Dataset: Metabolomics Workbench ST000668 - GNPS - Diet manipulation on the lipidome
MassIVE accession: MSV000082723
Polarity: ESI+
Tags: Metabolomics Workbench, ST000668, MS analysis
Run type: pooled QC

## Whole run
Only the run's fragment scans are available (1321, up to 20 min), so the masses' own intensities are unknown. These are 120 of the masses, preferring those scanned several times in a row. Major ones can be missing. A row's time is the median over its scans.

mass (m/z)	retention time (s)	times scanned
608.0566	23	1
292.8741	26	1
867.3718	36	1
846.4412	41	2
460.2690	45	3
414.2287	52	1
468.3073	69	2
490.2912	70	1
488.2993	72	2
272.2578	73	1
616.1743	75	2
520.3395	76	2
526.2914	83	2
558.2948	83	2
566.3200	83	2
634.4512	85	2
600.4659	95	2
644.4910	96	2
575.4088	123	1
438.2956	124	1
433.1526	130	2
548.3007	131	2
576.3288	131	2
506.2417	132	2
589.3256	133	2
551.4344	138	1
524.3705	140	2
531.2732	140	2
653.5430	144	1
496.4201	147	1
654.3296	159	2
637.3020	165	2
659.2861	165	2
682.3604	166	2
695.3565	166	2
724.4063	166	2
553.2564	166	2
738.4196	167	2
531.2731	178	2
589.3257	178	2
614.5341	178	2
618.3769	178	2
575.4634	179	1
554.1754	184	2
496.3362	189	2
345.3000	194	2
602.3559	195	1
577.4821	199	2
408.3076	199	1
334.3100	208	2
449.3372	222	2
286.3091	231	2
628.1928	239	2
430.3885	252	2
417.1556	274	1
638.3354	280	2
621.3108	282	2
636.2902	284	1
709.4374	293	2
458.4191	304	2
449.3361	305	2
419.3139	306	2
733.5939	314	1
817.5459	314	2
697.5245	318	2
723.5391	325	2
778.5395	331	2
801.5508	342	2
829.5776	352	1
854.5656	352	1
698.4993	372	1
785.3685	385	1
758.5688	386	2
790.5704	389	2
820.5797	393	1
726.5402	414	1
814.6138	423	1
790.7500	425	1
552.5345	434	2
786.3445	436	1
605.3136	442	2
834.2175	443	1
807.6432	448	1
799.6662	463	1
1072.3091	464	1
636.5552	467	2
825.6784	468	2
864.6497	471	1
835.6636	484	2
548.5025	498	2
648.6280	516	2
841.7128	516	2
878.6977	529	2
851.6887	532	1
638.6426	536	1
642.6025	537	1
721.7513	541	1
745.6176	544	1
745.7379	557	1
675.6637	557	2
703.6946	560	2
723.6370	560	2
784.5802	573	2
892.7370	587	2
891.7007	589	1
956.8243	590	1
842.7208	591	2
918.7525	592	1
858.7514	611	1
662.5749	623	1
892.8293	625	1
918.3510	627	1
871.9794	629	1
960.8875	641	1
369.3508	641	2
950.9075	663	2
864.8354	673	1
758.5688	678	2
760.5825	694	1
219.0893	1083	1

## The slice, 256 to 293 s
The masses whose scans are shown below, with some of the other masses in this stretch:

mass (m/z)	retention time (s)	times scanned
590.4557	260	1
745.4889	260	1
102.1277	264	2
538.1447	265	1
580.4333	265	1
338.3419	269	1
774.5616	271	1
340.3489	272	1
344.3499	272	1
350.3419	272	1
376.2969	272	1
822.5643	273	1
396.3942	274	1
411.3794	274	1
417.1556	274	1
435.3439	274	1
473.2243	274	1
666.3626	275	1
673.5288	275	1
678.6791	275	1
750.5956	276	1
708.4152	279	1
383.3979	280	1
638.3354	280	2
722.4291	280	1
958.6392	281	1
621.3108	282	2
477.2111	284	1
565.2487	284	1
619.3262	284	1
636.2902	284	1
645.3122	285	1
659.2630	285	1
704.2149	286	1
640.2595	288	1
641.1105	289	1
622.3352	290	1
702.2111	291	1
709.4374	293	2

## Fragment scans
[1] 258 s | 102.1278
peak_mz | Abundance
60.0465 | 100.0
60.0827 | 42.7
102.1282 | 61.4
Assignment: Best ion formula, uncertain: C6H16N+. Some main peaks are unassigned, so the spectrum may be mixed.

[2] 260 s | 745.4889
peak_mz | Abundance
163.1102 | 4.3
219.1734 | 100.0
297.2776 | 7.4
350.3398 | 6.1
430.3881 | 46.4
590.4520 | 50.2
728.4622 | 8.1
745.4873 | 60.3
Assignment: Formula candidates: C44H65N4O6+ 0.12.

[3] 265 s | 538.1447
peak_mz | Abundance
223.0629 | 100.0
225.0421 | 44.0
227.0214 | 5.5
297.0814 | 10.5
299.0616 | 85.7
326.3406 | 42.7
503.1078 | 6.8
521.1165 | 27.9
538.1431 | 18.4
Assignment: Reads as siloxane background ion.

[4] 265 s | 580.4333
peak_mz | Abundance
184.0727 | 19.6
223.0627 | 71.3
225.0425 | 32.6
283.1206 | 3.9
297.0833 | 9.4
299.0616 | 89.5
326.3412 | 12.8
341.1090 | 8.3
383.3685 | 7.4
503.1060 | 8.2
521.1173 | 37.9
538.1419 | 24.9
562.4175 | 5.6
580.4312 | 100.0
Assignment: Best ion formula, uncertain: C30H63NO7P+.

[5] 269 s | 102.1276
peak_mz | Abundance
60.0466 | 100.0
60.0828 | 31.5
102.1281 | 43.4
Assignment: Best ion formula, uncertain: C6H16N+. Some main peaks are unassigned, so the spectrum may be mixed.

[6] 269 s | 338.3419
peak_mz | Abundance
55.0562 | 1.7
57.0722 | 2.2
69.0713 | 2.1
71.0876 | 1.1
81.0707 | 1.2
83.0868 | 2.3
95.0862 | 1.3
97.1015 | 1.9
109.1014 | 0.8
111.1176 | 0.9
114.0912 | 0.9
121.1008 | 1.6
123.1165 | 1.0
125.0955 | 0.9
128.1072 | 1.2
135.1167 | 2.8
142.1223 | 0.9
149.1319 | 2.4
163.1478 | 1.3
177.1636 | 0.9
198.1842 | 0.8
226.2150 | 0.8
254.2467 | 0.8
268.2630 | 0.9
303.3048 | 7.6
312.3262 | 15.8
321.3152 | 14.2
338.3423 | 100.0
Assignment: Likely formula C22H43NO ([M+H]+, ion C22H44NO+). Likely class: Fatty Acyls.
Peak formulas, by exact mass:
  81.0707 C6H9+
  95.0862 C7H11+
  97.1015 C7H13+
  109.1014 C8H13+
  111.1176 C8H15+
  114.0912 C6H12NO+
  121.1008 C9H13+
  123.1165 C9H15+
  125.0955 C8H13O+
  128.1072 C7H14NO+
  135.1167 C10H15+
  142.1223 C8H16NO+
  149.1319 C11H17+
  163.1478 C12H19+
  177.1636 C13H21+
  198.1842 C12H24NO+
  226.2150 C14H28NO+
  254.2467 C16H32NO+ (loss of C6H12)
  268.2630 C17H34NO+ (loss of C5H10)
  303.3048 C22H39+ (loss of H2O + NH3)
  312.3262 C20H42NO+ (loss of C2H2)
  321.3152 C22H41O+ (loss of NH3)
  338.3423 C22H44NO+ (precursor)

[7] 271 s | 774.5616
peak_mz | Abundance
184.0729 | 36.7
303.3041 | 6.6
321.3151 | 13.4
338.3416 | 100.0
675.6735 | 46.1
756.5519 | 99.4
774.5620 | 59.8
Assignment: Tentatively the lipid PC 34:2;O (C42H80NO9P, [M+H]+). This scan alone may not settle the call.
Peak formulas, by exact mass:
  184.0729 C5H15NO4P+
  303.3041 C22H39+
  321.3151 C22H41O+
  338.3416 C22H44NO+
  756.5519 C42H79NO8P+ (loss of H2O)
  774.5620 C42H81NO9P+ (precursor)

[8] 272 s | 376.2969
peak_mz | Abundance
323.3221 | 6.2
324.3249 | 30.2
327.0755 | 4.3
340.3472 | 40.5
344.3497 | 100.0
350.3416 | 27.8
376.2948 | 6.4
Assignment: Comes out with scan 6, and the two masses fit one molecule, C22H43NO, as [M+H]+ there and [M+K]+ here. That would make the ion C22H43KNO+.

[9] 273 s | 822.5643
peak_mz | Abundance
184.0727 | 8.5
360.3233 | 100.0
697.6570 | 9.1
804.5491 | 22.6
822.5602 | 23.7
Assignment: Likely the lipid PC 38:6;O (C46H80NO9P, [M+H]+). This scan alone may not settle the call.
Peak formulas, by exact mass:
  184.0727 C5H15NO4P+
  804.5491 C46H79NO8P+ (loss of H2O)
  822.5602 C46H81NO9P+ (precursor)

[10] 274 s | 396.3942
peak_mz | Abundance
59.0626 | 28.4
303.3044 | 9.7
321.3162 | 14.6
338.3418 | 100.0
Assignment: Formula candidates: C24H50N3O+ 0.31.

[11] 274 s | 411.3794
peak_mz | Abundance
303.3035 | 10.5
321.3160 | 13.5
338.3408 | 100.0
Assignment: Best ion formula, uncertain: C26H51O3+. This scan alone may not settle the call. Some main peaks are unassigned, so the spectrum may be mixed.

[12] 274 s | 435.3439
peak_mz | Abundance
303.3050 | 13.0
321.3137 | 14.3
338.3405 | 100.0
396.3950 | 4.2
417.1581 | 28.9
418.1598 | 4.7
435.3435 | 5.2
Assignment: Best ion formula, uncertain: C25H48NaO4+. This ion alone may not settle the call.

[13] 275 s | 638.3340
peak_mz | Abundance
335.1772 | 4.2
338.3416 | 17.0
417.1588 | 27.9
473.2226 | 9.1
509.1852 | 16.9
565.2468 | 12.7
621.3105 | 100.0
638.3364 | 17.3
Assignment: Best ion formula, uncertain: C33H54NO7P2+. This ion alone may not settle the call.
Peak formulas, by exact mass:
  338.3416 C22H44NO+
  417.1588 C19H31O6P2+
  509.1852 C25H35O7P2+
  565.2468 C29H43O7P2+ (loss of C4H11N)
  621.3105 C33H51O7P2+ (loss of NH3)
  638.3364 C33H54NO7P2+ (precursor)

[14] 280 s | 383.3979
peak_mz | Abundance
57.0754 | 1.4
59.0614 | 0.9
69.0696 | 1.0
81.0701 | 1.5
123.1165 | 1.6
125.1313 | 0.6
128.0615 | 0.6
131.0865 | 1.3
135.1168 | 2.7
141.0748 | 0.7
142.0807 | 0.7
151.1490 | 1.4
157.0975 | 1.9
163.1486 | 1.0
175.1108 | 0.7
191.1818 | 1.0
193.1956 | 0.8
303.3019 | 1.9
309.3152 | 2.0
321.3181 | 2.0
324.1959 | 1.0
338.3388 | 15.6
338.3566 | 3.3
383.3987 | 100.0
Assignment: Best ion formula, uncertain: C24H51N2O+. This scan alone may not settle the call.

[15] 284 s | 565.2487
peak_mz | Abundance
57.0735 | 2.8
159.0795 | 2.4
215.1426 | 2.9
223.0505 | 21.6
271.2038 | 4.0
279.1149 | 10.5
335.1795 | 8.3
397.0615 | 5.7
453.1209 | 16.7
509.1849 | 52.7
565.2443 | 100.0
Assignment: Best ion formula, uncertain: C29H43O7P2+.
Peak formulas, by exact mass:
  159.0795 C11H11O+
  215.1426 C15H19O+
  271.2038 C19H27O+
  335.1795 C26H23+
  397.0615 C17H19O7P2+
  453.1209 C21H27O7P2+
  509.1849 C25H35O7P2+ (loss of C4H8)
  565.2443 C29H43O7P2+ (precursor)

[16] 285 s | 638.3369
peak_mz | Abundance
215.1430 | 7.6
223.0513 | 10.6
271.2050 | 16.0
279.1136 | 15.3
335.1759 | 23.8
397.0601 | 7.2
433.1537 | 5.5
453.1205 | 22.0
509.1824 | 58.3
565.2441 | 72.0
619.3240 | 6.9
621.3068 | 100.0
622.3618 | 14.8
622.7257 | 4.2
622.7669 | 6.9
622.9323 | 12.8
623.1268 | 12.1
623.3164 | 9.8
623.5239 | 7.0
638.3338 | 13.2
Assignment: Best ion formula, uncertain: C33H54NO7P2+.
Peak formulas, by exact mass:
  215.1430 C15H19O+
  223.0513 C11H12O3P+
  271.2050 C19H27O+
  397.0601 C17H19O7P2+
  433.1537 C19H31O7P2+
  453.1205 C21H27O7P2+
  509.1824 C25H35O7P2+
  565.2441 C29H43O7P2+ (loss of C4H11N)
  621.3068 C33H51O7P2+ (loss of NH3)
  638.3338 C33H54NO7P2+ (precursor)
Ranked candidates for C33H50O7P2 [M+NH4]+:
  CC(C)(C)c1ccc(OP2OCC3(CO2)COP(=O)(Oc2ccc(C(C)(C)C)cc2C(C)(C)C)OC3)c(C(C)(C)C)c1, p=0.39
  none of these, p=0.61

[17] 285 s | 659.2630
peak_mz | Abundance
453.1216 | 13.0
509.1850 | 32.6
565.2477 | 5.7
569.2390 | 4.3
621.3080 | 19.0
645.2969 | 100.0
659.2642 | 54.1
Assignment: Best ion formula, uncertain: C33H50KO7P2+. This ion alone may not settle the call. Some main peaks are unassigned, so the spectrum may be mixed.

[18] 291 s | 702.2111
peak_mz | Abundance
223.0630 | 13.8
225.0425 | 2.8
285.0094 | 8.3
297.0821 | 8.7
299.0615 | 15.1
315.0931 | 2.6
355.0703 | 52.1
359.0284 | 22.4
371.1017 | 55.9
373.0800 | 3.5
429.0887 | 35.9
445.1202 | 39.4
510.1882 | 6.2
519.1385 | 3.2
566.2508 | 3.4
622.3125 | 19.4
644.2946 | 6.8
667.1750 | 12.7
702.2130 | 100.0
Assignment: Reads as siloxane background ion.

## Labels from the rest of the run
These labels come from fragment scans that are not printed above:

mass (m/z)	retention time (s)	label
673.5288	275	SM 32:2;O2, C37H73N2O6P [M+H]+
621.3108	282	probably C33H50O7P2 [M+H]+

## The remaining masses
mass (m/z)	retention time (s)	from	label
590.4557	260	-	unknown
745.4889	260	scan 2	unknown
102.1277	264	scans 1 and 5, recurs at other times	tentatively C6H16N+ (the spectrum may be mixed) (perhaps background, or a peak's tail)
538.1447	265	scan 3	probably a siloxane background ion
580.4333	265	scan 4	tentatively C30H63NO7P+
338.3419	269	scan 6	probably C22H43NO [M+H]+
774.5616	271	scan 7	tentatively PC 34:2;O, C42H80NO9P [M+H]+
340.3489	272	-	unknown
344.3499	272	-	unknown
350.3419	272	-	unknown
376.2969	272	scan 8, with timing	probably [M+K]+ of the molecule that gives 338.3419 (C22H43NO)
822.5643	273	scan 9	likely PC 38:6;O, C46H80NO9P [M+H]+
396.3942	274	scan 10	unknown
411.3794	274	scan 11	tentatively C26H51O3+ (the spectrum may be mixed)
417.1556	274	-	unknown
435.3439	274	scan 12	tentatively C25H48NaO4+
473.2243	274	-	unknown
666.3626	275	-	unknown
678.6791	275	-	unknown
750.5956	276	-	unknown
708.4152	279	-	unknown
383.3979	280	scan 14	tentatively C24H51N2O+
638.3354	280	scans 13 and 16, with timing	probably [M+NH4]+ of the molecule that gives 621.3108 (C33H50O7P2)
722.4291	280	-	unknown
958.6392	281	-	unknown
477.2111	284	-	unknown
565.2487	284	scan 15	tentatively C29H43O7P2+
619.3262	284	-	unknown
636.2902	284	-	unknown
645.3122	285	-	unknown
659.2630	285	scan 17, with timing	probably [M+K]+ of the molecule that gives 621.3108 (C33H50O7P2)
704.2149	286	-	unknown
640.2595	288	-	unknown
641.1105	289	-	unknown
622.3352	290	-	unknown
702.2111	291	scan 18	probably a siloxane background ion
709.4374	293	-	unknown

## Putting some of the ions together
- At 269 s, 2 masses probably come from one molecule, C22H43NO: 338.3419 [M+H]+ and 376.2969 [M+K]+.
- At 282 s, 3 masses probably come from one molecule, C33H50O7P2: 621.3108 [M+H]+, 638.3354 [M+NH4]+ and 659.2630 [M+K]+.